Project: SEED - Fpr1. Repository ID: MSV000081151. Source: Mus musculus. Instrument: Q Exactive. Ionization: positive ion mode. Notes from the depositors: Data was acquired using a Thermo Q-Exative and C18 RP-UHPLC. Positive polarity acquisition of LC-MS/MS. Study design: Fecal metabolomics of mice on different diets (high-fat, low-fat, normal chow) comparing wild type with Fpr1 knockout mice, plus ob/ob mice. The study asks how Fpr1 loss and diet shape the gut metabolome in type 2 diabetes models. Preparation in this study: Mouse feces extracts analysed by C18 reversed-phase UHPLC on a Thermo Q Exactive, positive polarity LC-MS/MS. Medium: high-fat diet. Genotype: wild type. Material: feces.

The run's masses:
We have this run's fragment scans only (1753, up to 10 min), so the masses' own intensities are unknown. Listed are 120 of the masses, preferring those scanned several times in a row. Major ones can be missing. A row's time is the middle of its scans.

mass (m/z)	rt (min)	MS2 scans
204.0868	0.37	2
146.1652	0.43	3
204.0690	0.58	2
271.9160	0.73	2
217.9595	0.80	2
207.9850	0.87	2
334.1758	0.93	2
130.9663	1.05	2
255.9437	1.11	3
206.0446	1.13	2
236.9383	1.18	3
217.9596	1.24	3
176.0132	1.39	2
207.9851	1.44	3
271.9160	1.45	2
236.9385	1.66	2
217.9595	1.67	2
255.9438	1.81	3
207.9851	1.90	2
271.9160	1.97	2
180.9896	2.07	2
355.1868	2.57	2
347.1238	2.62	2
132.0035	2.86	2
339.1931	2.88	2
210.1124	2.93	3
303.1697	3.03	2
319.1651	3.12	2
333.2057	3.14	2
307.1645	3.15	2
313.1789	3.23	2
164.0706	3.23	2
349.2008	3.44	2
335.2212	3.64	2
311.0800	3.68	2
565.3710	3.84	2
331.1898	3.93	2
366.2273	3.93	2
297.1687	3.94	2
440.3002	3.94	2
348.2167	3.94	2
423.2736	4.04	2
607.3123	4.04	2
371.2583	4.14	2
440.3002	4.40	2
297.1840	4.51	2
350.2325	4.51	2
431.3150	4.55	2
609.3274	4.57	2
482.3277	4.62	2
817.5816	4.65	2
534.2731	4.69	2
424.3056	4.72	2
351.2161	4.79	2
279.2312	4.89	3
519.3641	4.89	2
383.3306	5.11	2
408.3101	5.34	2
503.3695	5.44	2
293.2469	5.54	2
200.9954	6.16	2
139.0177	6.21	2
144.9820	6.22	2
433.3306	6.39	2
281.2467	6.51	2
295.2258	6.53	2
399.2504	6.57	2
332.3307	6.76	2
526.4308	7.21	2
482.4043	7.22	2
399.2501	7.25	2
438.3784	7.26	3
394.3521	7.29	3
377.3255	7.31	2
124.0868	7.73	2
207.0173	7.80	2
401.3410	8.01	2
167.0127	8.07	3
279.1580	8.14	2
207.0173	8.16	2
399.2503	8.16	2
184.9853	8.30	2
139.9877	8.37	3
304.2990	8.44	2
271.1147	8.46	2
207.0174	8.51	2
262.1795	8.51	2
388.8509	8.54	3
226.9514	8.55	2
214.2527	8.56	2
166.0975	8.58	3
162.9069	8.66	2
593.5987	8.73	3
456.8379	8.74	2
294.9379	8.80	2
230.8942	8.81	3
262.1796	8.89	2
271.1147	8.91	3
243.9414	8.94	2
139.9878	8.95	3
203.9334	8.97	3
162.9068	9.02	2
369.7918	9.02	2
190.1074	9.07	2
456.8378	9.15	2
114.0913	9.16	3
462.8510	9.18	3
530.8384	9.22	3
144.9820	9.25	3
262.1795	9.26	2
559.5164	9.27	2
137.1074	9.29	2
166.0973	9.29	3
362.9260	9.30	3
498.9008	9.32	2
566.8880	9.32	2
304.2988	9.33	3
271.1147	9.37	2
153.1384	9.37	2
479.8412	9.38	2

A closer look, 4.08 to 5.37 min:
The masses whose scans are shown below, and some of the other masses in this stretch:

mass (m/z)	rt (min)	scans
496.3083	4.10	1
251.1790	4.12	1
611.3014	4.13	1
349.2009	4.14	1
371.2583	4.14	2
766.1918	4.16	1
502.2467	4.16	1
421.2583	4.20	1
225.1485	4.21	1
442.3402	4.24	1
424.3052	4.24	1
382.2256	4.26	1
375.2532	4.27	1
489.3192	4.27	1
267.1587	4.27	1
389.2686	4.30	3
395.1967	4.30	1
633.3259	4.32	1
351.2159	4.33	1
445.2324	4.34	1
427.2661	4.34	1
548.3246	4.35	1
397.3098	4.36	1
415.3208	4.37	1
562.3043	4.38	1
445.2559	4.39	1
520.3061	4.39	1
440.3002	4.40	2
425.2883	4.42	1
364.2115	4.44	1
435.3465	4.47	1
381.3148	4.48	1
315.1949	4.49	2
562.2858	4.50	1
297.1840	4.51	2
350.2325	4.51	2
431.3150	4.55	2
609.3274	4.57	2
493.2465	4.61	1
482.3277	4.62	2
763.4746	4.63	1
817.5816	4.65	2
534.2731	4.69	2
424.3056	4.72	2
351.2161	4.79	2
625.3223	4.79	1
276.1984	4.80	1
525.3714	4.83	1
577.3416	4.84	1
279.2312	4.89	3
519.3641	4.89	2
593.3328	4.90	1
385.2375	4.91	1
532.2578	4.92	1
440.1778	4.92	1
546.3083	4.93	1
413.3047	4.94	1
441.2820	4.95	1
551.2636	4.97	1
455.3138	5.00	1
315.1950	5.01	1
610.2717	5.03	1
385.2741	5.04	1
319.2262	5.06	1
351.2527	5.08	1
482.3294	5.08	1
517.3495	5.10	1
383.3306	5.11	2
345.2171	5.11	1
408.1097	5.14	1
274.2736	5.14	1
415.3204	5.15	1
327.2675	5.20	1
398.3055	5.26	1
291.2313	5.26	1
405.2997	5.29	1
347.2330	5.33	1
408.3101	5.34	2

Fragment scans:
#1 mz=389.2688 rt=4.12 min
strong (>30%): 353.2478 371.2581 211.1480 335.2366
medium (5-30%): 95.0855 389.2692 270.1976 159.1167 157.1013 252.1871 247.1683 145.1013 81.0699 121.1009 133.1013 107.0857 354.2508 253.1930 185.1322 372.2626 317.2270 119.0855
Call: Ion formula C24H37O4+; adduct and structure open. (p = 1.00). Class: Steroids and steroid derivatives.
Peak assignments: 81.0699 = C6H9+; 95.0855 = C7H11+; 107.0857 = C8H11+; 119.0855 = C9H11+; 121.1009 = C9H13+; 133.1013 = C10H13+; 145.1013 = C11H13+; 157.1013 = C12H13+; 159.1167 = C12H15+; 185.1322 = C14H17+; 211.1480 = C16H19+; 247.1683 = C16H23O2+; 252.1871 = C19H24+•; 270.1976 = C19H26O+•; 317.2270 = C24H29+; 335.2366 = C24H31O+ (3 H2O lost); 353.2478 = C24H33O2+ (2 H2O lost); 371.2581 = C24H35O3+ (H2O lost); 389.2692 = precursor

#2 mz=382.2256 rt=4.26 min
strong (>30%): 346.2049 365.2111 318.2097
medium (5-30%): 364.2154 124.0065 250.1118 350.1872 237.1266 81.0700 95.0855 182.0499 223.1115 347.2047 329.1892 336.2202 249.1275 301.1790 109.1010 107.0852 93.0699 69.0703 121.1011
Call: Mass differences fit H2O to 364.2154, 2 H2O to 346.2049, CH2O2 + H2O to 318.2097. Low-mass fragments fit 121.1011 C9H13+, 109.1010 C8H13+, 107.0852 C8H11+, 95.0855 C7H11+, 93.0699 C7H9+, 81.0700 C6H9+, 69.0703 C5H9+.

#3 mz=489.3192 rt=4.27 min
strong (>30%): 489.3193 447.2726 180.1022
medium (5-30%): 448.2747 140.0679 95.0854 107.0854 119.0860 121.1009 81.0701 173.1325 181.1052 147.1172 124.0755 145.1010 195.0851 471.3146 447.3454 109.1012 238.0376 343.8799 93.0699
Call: Tentative composition C29H45O6+. A better scan would help confirm this.

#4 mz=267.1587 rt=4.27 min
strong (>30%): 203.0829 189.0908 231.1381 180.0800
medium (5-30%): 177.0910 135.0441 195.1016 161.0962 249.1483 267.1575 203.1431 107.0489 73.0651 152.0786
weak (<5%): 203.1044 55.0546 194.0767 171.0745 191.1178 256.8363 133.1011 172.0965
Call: Likely formula C15H22O4 ([M+H]+, ion C15H23O4+). (p = 0.92).
Peak assignments: 55.0546 = C4H7+; 73.0651 = C4H9O+; 107.0489 = C7H7O+; 135.0441 = C8H7O2+; 161.0962 = C11H13O+; 177.0910 = C11H13O2+ (C4H10O2 lost); 189.0908 = C12H13O2+; 195.1016 = C11H15O3+ (C4H8O lost); 203.1431 = C14H19O+ (CH2O2 + H2O lost); 231.1381 = C15H19O2+ (2 H2O lost); 249.1483 = C15H21O3+ (H2O lost); 267.1575 = precursor

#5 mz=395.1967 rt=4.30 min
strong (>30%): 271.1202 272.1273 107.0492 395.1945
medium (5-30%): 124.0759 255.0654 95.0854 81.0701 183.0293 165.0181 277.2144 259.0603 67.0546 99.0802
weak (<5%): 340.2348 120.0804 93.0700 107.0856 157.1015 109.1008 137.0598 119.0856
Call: Tentative composition C23H27N2O4+. A better scan would help confirm this. (p = 0.80).
Peak assignments: 67.0546 = C5H7+; 81.0701 = C6H9+; 93.0700 = C7H9+; 95.0854 = C7H11+; 99.0802 = C6H11O+; 107.0492 = C7H7O+; 107.0856 = C8H11+; 109.1008 = C8H13+; 119.0856 = C9H11+; 120.0804 = C8H10N+; 124.0759 = C7H10NO+; 137.0598 = C8H9O2+; 157.1015 = C12H13+; 165.0181 = C8H5O4+; 255.0654 = C15H11O4+; 271.1202 = C16H17NO3+•; 272.1273 = C16H18NO3+; 395.1945 = precursor

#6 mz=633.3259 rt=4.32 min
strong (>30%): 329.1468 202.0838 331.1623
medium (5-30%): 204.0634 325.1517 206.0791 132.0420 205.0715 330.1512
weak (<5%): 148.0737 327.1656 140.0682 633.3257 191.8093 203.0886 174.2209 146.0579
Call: Likely formula C33H46N4O7 ([M+Na]+, ion C33H46N4NaO7+). This ion alone may not settle the call. (p = 0.74).
Peak assignments: 132.0420 = C6H7NNaO+; 148.0737 = C7H11NNaO+; 202.0838 = C10H13NNaO2+; 204.0634 = C9H11NNaO3+; 206.0791 = C9H13NNaO3+; 327.1656 = C14H23N4O5+; 633.3257 = precursor

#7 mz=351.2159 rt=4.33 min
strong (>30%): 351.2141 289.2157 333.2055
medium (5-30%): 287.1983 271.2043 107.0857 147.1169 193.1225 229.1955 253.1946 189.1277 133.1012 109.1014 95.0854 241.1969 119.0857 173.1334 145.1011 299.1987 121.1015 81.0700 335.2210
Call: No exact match. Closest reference: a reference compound, C=CC1(C)CC(O)C2(CCC3C(C)(C(=O)O)CCCC3(C)C2=O)C1 ([M+H]+ 335.2217), shifted by +15.9949 (+O). (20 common, 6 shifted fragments) Likely C20H30O5, observed as [M+H]+. The formula is firmer than the structure.
Peak assignments: 107.0857 = C8H11+; 109.1014 = C8H13+; 119.0857 = C9H11+; 121.1015 = C9H13+; 133.1012 = C10H13+; 145.1011 = C11H13+; 147.1169 = C11H15+; 173.1334 = C13H17+; 189.1277 = C13H17O+; 193.1225 = C12H17O2+; 229.1955 = C17H25+; 253.1946 = C19H25+; 271.2043 = C19H27O+ (CH4O4 lost); 289.2157 = C19H29O2+ (CH2O3 lost); 333.2055 = C20H29O4+ (H2O lost); 351.2141 = precursor

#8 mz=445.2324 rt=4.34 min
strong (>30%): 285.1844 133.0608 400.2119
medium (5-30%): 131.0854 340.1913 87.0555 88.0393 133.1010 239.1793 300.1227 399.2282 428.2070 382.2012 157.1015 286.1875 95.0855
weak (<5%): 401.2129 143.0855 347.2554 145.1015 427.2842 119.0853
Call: Likely formula C24H32N2O6 ([M+H]+, ion C24H33N2O6+). (p = 0.75).
Peak assignments: 87.0555 = C3H7N2O+; 88.0393 = C3H6NO2+; 95.0855 = C7H11+; 131.0854 = C10H11+; 133.0608 = C4H9N2O3+; 133.1010 = C10H13+; 157.1015 = C12H13+; 239.1793 = C18H23+; 285.1844 = C19H25O2+; 300.1227 = C17H18NO4+; 340.1913 = C21H26NO3+; 382.2012 = C23H28NO4+ (CH5NO2 lost); 399.2282 = C23H31N2O4+ (CH2O2 lost); 400.2119 = C23H30NO5+ (CH3NO lost); 428.2070 = C24H30NO6+ (NH3 lost)

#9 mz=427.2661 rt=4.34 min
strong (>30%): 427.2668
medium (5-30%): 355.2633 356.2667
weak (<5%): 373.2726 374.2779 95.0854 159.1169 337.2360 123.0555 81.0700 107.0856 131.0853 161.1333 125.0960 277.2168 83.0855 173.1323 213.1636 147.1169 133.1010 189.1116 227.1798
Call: Ion formula C21H40NaO7+; adduct and structure open. This ion alone may not settle the call.

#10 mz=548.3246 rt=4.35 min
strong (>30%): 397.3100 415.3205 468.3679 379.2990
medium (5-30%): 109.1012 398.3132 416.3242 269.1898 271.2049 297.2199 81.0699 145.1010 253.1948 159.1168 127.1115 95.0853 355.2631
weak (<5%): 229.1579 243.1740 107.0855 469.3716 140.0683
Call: Tentative composition C27H50NO8S+.

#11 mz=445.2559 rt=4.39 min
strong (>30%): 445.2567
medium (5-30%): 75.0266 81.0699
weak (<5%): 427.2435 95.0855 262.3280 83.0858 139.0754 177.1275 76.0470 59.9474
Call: Tentative composition C24H38NaO6+. (p = 0.71).
Peak assignments: 81.0699 = C6H9+; 83.0858 = C6H11+; 95.0855 = C7H11+; 139.0754 = C8H11O2+; 177.1275 = C12H17O+; 427.2435 = C24H36NaO5+ (H2O lost); 445.2567 = precursor

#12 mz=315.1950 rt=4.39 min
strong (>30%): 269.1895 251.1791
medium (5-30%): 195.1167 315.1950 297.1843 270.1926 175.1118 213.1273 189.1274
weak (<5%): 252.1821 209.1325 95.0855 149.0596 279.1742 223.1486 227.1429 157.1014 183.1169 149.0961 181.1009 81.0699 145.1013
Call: Ion formula C20H27O3+; adduct and structure open. (p = 1.00). Class: Prenol lipids. May be an in-source fragment.
Peak assignments: 95.0855 = C7H11+; 149.0596 = C9H9O2+; 175.1118 = C12H15O+; 189.1274 = C13H17O+; 195.1167 = C15H15+; 209.1325 = C16H17+; 213.1273 = C15H17O+; 223.1486 = C17H19+ (C3H8O3 lost); 251.1791 = C19H23+ (CH2O2 + H2O lost); 269.1895 = C19H25O+ (CH2O2 lost); 279.1742 = C20H23O+ (2 H2O lost); 297.1843 = C20H25O2+ (H2O lost); 315.1950 = precursor

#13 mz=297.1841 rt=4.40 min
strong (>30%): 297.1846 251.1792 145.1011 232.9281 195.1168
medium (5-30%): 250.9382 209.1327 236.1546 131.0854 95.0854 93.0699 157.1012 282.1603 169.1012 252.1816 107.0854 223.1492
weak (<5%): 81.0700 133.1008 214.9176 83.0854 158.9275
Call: Ion formula C20H25O2+; adduct and structure open. (p = 1.00). Class: Prenol lipids. May be an in-source fragment.
Peak assignments: 81.0700 = C6H9+; 83.0854 = C6H11+; 93.0699 = C7H9+; 95.0854 = C7H11+; 107.0854 = C8H11+; 131.0854 = C10H11+; 133.1008 = C10H13+; 145.1011 = C11H13+; 157.1012 = C12H13+; 169.1012 = C13H13+; 195.1168 = C15H15+; 209.1327 = C16H17+ (C4H8O2 lost); 223.1492 = C17H19+ (C3H6O2 lost); 251.1792 = C19H23+ (CH2O2 lost); 282.1603 = C19H22O2+•; 297.1846 = precursor

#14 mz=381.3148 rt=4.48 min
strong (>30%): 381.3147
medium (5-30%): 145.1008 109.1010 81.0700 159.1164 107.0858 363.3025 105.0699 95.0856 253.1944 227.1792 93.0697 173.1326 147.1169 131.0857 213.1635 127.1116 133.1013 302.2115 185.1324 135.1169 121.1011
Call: Low-mass fragments fit 173.1326 C13H17+, 159.1164 C12H15+, 147.1169 C11H15+, 145.1008 C11H13+, 135.1169 C10H15+, 133.1013 C10H13+, 131.0857 C10H11+, 127.1116 C8H15O+, 121.1011 C9H13+, 109.1010 C8H13+, 107.0858 C8H11+, 105.0699 C8H9+, 95.0856 C7H11+, 93.0697 C7H9+, 81.0700 C6H9+.

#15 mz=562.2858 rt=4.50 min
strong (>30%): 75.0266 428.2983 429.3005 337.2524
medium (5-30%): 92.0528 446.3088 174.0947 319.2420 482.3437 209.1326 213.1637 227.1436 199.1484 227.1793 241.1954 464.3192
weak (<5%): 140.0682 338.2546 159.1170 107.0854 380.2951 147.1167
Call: Likely formula C27H47NO7S2 ([M+H]+, ion C27H48NO7S2+). (p = 0.74). Class: Steroids and steroid derivatives.
Peak assignments: 75.0266 = C3H7S+; 92.0528 = C3H10NS+; 159.1170 = C12H15+; 174.0947 = C8H16NOS+; 199.1484 = C15H19+; 209.1326 = C16H17+; 213.1637 = C16H21+; 227.1436 = C16H19O+; 227.1793 = C17H23+; 241.1954 = C18H25+; 319.2420 = C24H31+; 337.2524 = C24H33O+; 464.3192 = C27H46NO3S+ (H2O4S lost)
Chance of each structure for C27H47NO7S2 [M+H]+: CSCCNC(=O)CCC(C)C1CCC2C3C(O)CC4CC(OS(=O)(=O)O)CCC4(C)C3CC(O)C12C (in silico) 0.12; CSCCNC(=O)CCC(C)C1CCC2C3C(OS(=O)(=O)O)CC4CC(O)CCC4(C)C3CC(O)C12C (in silico) 0.04; other 0.84

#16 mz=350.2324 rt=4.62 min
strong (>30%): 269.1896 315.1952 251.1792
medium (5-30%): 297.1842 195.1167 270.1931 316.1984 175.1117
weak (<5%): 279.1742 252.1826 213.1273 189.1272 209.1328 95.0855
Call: [M+NH4]+ of C20H28O4; a weak lead is CC(C)(O)c1ccc2c(c1)C(O)CC1C(C)(C(=O)O)CCCC21C or something close to it. (p = 0.65).
Peak assignments: 175.1117 = C12H15O+; 251.1792 = C19H23+; 269.1896 = C19H25O+; 279.1742 = C20H23O+; 297.1842 = C20H25O2+ (2 H2O + NH3 lost); 315.1952 = C20H27O3+ (H2O + NH3 lost)
Chance of each structure for C20H28O4 [M+NH4]+: CC(C)(O)c1ccc2c(c1)C(O)CC1C(C)(C(=O)O)CCCC21C 0.28; CC(CO)c1ccc2c(c1)C(O)CC1C(C)(C(=O)O)CCCC21C 0.12; 1beta,7beta-Dihydroxydehydroabietic acid, CC(C)c1ccc2c(c1)C(O)CC1C(C)(C(=O)O)CCC(O)C21C 0.05; CC(C)(O)c1ccc2c(c1)CCC1C(C)(C(=O)O)CCC(O)C21C 0.03; CC(O)(CO)c1ccc2c(c1)CCC1C(C)(C(=O)O)CCCC21C 0.03; other 0.49

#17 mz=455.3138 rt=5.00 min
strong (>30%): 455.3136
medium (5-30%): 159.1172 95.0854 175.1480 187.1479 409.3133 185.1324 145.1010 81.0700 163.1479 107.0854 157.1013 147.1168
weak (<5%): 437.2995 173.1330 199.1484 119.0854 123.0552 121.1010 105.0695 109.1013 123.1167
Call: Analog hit: enoxolone | CC1(C(=O)O)CCC2(C)CCC3(C)C(=CC(=O)C4C5(C)CCC(O)C(C)(C)C5CCC43C)C2C1 | [M+H-H2O]+ | delta +1.9793 | +O -CH2. 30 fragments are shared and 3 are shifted. That gives C29H43O4+. The link is tentative.
Peak assignments: 81.0700 = C6H9+; 95.0854 = C7H11+; 105.0695 = C8H9+; 107.0854 = C8H11+; 109.1013 = C8H13+; 119.0854 = C9H11+; 121.1010 = C9H13+; 123.1167 = C9H15+; 145.1010 = C11H13+; 147.1168 = C11H15+; 157.1013 = C12H13+; 159.1172 = C12H15+; 163.1479 = C12H19+; 173.1330 = C13H17+; 175.1480 = C13H19+; 185.1324 = C14H17+; 187.1479 = C14H19+; 199.1484 = C15H19+; 455.3136 = precursor

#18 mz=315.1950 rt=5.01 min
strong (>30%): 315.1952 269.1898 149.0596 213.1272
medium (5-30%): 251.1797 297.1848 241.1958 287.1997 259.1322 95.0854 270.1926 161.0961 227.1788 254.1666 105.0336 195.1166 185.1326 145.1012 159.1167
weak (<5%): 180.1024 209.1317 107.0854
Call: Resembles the [M+H-H2O]+ spectrum of 7-hydroxy-1,4a-dimethyl-9-oxo-7-propan-2-yl-2,3,4,4b,5,6,10,10a-octahydrophenanthrene-1-carboxylic acid (CC(C)C1(O)C=C2C(=O)CC3C(C)(C(=O)O)CCCC3(C)C2CC1, m/z 317.2111); the precursor differs by -H2. 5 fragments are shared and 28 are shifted. That gives C20H27O3+. Treat the relationship as a lead only.
Peak assignments: 95.0854 = C7H11+; 105.0336 = C7H5O+; 107.0854 = C8H11+; 145.1012 = C11H13+; 159.1167 = C12H15+; 161.0961 = C11H13O+; 185.1326 = C14H17+; 195.1166 = C15H15+; 209.1317 = C16H17+; 213.1272 = C15H17O+; 227.1788 = C17H23+ (C3H4O3 lost); 241.1958 = C18H25+ (C2H2O3 lost); 251.1797 = C19H23+ (CH2O2 + H2O lost); 259.1322 = C16H19O3+ (C4H8 lost); 269.1898 = C19H25O+ (CH2O2 lost); 297.1848 = C20H25O2+ (H2O lost); 315.1952 = precursor

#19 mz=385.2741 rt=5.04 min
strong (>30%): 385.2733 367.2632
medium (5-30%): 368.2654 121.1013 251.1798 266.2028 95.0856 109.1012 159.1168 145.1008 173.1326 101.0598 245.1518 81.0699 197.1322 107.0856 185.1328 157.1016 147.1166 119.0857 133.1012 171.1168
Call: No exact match. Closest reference: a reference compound, CC(C=CC(=O)O)C1CCC2C3C(O)CC4CC(O)CCC4(C)C3CCC12C ([M+H-H2O]+ 373.2737), shifted by +12.0000 (+C). (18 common, 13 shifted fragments) Ion formula C25H37O3+. The scaffold is a hypothesis.
Peak assignments: 95.0856 = C7H11+; 107.0856 = C8H11+; 109.1012 = C8H13+; 119.0857 = C9H11+; 121.1013 = C9H13+; 133.1012 = C10H13+; 145.1008 = C11H13+; 147.1166 = C11H15+; 157.1016 = C12H13+; 159.1168 = C12H15+; 171.1168 = C13H15+; 173.1326 = C13H17+; 185.1328 = C14H17+; 197.1322 = C15H17+; 251.1798 = C19H23+; 266.2028 = C20H26+•; 367.2632 = C25H35O2+ (H2O lost); 385.2733 = precursor

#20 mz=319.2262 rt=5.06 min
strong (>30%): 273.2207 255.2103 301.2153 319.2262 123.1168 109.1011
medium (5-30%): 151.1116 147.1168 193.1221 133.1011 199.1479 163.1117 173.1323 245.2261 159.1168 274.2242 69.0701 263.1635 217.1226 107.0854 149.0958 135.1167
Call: Ion formula C20H31O3+; adduct and structure open. (p = 1.00). Class: Prenol lipids.
Peak assignments: 69.0701 = C5H9+; 107.0854 = C8H11+; 109.1011 = C8H13+; 123.1168 = C9H15+; 133.1011 = C10H13+; 135.1167 = C10H15+; 147.1168 = C11H15+; 149.0958 = C10H13O+; 151.1116 = C10H15O+; 159.1168 = C12H15+; 163.1117 = C11H15O+; 173.1323 = C13H17+; 193.1221 = C12H17O2+; 199.1479 = C15H19+; 217.1226 = C14H17O2+; 245.2261 = C18H29+ (C2H2O3 lost); 255.2103 = C19H27+ (CH2O2 + H2O lost); 263.1635 = C16H23O3+ (C4H8 lost); 273.2207 = C19H29O+ (CH2O2 lost); 301.2153 = C20H29O2+ (H2O lost); 319.2262 = precursor

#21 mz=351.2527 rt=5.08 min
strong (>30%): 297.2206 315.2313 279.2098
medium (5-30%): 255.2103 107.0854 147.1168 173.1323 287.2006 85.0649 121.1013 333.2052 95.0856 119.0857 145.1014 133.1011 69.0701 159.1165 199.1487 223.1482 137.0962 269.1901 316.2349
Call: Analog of Alfaxalone (CC(=O)C1CCC2C3CCC4CC(O)CCC4(C)C3C(=O)CC12C); mass difference +18.0106, +H2O. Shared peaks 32, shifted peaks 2. That gives C21H35O4+. The scaffold is a hypothesis.
Peak assignments: 69.0701 = C5H9+; 85.0649 = C5H9O+; 95.0856 = C7H11+; 107.0854 = C8H11+; 119.0857 = C9H11+; 121.1013 = C9H13+; 133.1011 = C10H13+; 137.0962 = C9H13O+; 145.1014 = C11H13+; 147.1168 = C11H15+; 159.1165 = C12H15+; 173.1323 = C13H17+; 255.2103 = C19H27+; 279.2098 = C21H27+; 297.2206 = C21H29O+ (3 H2O lost); 315.2313 = C21H31O2+ (2 H2O lost)

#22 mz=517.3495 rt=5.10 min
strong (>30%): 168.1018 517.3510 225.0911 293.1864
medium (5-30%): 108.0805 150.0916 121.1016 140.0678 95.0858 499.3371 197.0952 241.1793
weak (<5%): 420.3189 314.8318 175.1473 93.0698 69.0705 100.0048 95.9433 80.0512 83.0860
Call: Low-mass fragments fit 150.0916 C9H12NO+, 121.1016 C9H13+, 108.0805 C7H10N+, 95.0858 C7H11+.

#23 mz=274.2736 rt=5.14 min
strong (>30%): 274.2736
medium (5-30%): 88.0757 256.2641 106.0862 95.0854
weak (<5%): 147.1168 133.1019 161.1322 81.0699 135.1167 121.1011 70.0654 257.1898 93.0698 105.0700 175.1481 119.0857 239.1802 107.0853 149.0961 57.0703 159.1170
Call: Ion formula C16H36NO2+; adduct and structure open. (p = 1.00).
Peak assignments: 57.0703 = C4H9+; 81.0699 = C6H9+; 93.0698 = C7H9+; 95.0854 = C7H11+; 107.0853 = C8H11+; 121.1011 = C9H13+; 135.1167 = C10H15+; 256.2641 = C16H34NO+ (H2O lost); 274.2736 = precursor

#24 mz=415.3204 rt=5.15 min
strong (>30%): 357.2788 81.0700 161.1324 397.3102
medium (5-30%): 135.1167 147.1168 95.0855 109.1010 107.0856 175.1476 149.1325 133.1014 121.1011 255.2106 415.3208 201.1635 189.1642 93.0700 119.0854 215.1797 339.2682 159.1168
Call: Level 3: related to the [M+H-H2O]+ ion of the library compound, CCOC(=O)CCC(C)C1CCC2C3CCC4CC(O)CCC4(C)C3CC(O)C12C, with +C (+12.0000 Da). (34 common, 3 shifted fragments) That gives C27H43O3+. Treat the relationship as a lead only.
Peak assignments: 81.0700 = C6H9+; 93.0700 = C7H9+; 95.0855 = C7H11+; 107.0856 = C8H11+; 109.1010 = C8H13+; 119.0854 = C9H11+; 121.1011 = C9H13+; 133.1014 = C10H13+; 135.1167 = C10H15+; 147.1168 = C11H15+; 149.1325 = C11H17+; 159.1168 = C12H15+; 161.1324 = C12H17+; 175.1476 = C13H19+; 189.1642 = C14H21+; 201.1635 = C15H21+; 215.1797 = C16H23+; 255.2106 = C19H27+; 339.2682 = C24H35O+ (C3H8O2 lost); 357.2788 = C24H37O2+ (C3H6O lost); 397.3102 = C27H41O2+ (H2O lost); 415.3208 = precursor

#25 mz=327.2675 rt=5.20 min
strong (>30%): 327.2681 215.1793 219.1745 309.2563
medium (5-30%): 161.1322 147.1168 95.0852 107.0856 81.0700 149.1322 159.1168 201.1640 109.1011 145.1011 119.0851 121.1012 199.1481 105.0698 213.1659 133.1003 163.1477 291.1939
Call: Ion formula C23H35O+; adduct and structure open. (p = 1.00). Class: Steroids and steroid derivatives.
Peak assignments: 81.0700 = C6H9+; 95.0852 = C7H11+; 105.0698 = C8H9+; 107.0856 = C8H11+; 109.1011 = C8H13+; 119.0851 = C9H11+; 121.1012 = C9H13+; 133.1003 = C10H13+; 145.1011 = C11H13+; 147.1168 = C11H15+; 149.1322 = C11H17+; 159.1168 = C12H15+; 161.1322 = C12H17+; 163.1477 = C12H19+; 199.1481 = C15H19+; 201.1640 = C15H21+; 215.1793 = C16H23+; 219.1745 = C15H23O+; 309.2563 = C23H33+ (H2O lost); 327.2681 = precursor

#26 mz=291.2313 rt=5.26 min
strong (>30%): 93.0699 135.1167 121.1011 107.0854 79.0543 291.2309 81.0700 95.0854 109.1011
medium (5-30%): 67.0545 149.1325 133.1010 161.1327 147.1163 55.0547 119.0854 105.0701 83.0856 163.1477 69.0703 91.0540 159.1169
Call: Ion formula C19H31O2+; adduct and structure open. (p = 1.00). Class: Fatty Acyls.
Peak assignments: 55.0547 = C4H7+; 67.0545 = C5H7+; 69.0703 = C5H9+; 79.0543 = C6H7+; 81.0700 = C6H9+; 83.0856 = C6H11+; 91.0540 = C7H7+; 93.0699 = C7H9+; 95.0854 = C7H11+; 105.0701 = C8H9+; 107.0854 = C8H11+; 109.1011 = C8H13+; 119.0854 = C9H11+; 121.1011 = C9H13+; 133.1010 = C10H13+; 135.1167 = C10H15+; 147.1163 = C11H15+; 149.1325 = C11H17+; 159.1169 = C12H15+; 161.1327 = C12H17+; 163.1477 = C12H19+; 291.2309 = precursor

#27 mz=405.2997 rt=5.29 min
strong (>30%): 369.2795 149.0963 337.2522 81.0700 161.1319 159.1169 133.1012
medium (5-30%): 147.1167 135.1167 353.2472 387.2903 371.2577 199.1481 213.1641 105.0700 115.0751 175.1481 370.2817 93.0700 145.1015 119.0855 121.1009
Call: Ion formula C25H41O4+; adduct and structure open. (p = 1.00). Class: Steroids and steroid derivatives.
Peak assignments: 81.0700 = C6H9+; 93.0700 = C7H9+; 105.0700 = C8H9+; 115.0751 = C6H11O2+; 119.0855 = C9H11+; 121.1009 = C9H13+; 133.1012 = C10H13+; 135.1167 = C10H15+; 145.1015 = C11H13+; 147.1167 = C11H15+; 149.0963 = C10H13O+; 159.1169 = C12H15+; 161.1319 = C12H17+; 175.1481 = C13H19+; 199.1481 = C15H19+; 213.1641 = C16H21+; 337.2522 = C24H33O+; 353.2472 = C24H33O2+; 369.2795 = C25H37O2+ (2 H2O lost); 371.2577 = C24H35O3+; 387.2903 = C25H39O3+ (H2O lost)

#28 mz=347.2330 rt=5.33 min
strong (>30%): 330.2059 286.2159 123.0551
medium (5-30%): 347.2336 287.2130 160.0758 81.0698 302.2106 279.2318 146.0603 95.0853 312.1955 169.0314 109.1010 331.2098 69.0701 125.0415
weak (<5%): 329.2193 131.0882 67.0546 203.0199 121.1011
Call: Ion formula C20H31N2O3+; adduct and structure open. (p = 0.98).
Peak assignments: 67.0546 = C5H7+; 69.0701 = C5H9+; 81.0698 = C6H9+; 95.0853 = C7H11+; 109.1010 = C8H13+; 121.1011 = C9H13+; 123.0551 = C6H7N2O+; 146.0603 = C9H8NO+; 160.0758 = C10H10NO+; 279.2318 = C18H31O2+ (C2N2O lost); 286.2159 = C19H28NO+ (CH3NO2 lost); 287.2130 = C18H27N2O+ (C2H4O2 lost); 302.2106 = C19H28NO2+ (CH3NO lost); 312.1955 = C20H26NO2+ (H2O + NH3 lost); 330.2059 = C20H28NO3+ (NH3 lost); 347.2336 = precursor

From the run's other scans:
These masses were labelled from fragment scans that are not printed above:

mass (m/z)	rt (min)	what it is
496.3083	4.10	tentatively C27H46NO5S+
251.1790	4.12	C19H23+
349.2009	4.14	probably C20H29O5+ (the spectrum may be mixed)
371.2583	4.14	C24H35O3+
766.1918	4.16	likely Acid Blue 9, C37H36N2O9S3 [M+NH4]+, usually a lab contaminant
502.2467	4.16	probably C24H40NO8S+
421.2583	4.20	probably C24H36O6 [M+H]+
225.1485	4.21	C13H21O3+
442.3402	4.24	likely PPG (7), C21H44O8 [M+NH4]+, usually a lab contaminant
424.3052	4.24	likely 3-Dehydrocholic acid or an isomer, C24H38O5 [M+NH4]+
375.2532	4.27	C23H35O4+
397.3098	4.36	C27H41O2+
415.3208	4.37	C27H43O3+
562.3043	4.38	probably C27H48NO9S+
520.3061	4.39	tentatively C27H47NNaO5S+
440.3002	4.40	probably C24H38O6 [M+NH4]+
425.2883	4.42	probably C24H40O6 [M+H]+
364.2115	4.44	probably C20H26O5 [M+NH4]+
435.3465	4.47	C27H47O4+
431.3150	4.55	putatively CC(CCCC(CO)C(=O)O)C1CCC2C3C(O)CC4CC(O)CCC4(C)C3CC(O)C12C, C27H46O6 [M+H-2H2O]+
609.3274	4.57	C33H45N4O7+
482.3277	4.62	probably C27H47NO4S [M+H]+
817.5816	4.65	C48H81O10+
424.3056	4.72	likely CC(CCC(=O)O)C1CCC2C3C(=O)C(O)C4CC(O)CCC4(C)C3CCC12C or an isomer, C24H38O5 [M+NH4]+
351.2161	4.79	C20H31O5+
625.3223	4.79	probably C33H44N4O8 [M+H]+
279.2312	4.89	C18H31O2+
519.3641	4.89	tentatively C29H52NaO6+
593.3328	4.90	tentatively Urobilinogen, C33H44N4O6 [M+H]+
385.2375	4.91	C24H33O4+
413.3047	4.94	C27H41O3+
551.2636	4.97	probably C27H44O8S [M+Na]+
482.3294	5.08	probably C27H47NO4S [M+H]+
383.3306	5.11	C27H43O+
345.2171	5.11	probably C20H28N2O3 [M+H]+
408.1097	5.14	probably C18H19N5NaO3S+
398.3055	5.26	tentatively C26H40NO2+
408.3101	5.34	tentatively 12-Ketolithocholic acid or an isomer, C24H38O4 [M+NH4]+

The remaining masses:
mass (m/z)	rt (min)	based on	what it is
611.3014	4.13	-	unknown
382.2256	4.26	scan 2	unknown
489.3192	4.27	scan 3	tentatively C29H45O6+
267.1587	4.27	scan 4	probably C15H22O4 [M+H]+
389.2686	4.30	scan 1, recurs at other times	C24H37O4+ (perhaps background, or a peak's tail)
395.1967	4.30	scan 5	tentatively C23H27N2O4+
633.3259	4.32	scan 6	probably C33H46N4O7 [M+Na]+
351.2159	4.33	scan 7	probably C20H30O5 [M+H]+
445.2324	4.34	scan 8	probably C24H32N2O6 [M+H]+
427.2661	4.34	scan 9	probably C21H40NaO7+
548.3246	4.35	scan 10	tentatively C27H50NO8S+
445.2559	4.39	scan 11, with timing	probably [M+Na]+ of the molecule that gives 440.3002 (C24H38O6)
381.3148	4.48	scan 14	unknown
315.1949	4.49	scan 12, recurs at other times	C20H27O3+ (perhaps background, or a peak's tail)
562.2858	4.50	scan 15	probably C27H47NO7S2 [M+H]+
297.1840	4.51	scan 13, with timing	probably [M+H-2H2O]+ of the molecule that gives 350.2325 (C20H28O4)
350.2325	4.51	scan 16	tentatively CC(C)(O)c1ccc2c(c1)C(O)CC1C(C)(C(=O)O)CCCC21C or an isomer, C20H28O4 [M+NH4]+
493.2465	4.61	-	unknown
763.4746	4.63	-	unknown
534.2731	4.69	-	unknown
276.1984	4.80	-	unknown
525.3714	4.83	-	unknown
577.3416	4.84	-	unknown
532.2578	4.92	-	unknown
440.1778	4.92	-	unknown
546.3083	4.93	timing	probably [M+NH4]+ of the molecule that gives 551.2636 (C27H44O8S)
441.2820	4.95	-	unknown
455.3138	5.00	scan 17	C29H43O4+
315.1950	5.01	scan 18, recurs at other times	C20H27O3+ (perhaps background, or a peak's tail)
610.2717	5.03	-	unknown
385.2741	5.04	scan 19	C25H37O3+
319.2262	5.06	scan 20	C20H31O3+
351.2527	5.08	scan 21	C21H35O4+
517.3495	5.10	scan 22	unknown
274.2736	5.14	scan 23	C16H36NO2+
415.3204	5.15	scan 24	C27H43O3+
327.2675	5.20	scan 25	C23H35O+
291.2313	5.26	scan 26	C19H31O2+
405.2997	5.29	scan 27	C25H41O4+
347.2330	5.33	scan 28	C20H31N2O3+

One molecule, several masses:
- At 4.40 min, 2 masses probably come from one molecule, C24H38O6: 440.3002 [M+NH4]+ and 445.2559 [M+Na]+.
- At 4.51 min, 2 masses probably come from one molecule, tentatively CC(C)(O)c1ccc2c(c1)C(O)CC1C(C)(C(=O)O)CCCC21C or an isomer (C20H28O4): 350.2325 [M+NH4]+ and 297.1840 [M+H-2H2O]+.
- At 4.97 min, 2 masses probably come from one molecule, C27H44O8S: 551.2636 [M+Na]+ and 546.3083 [M+NH4]+.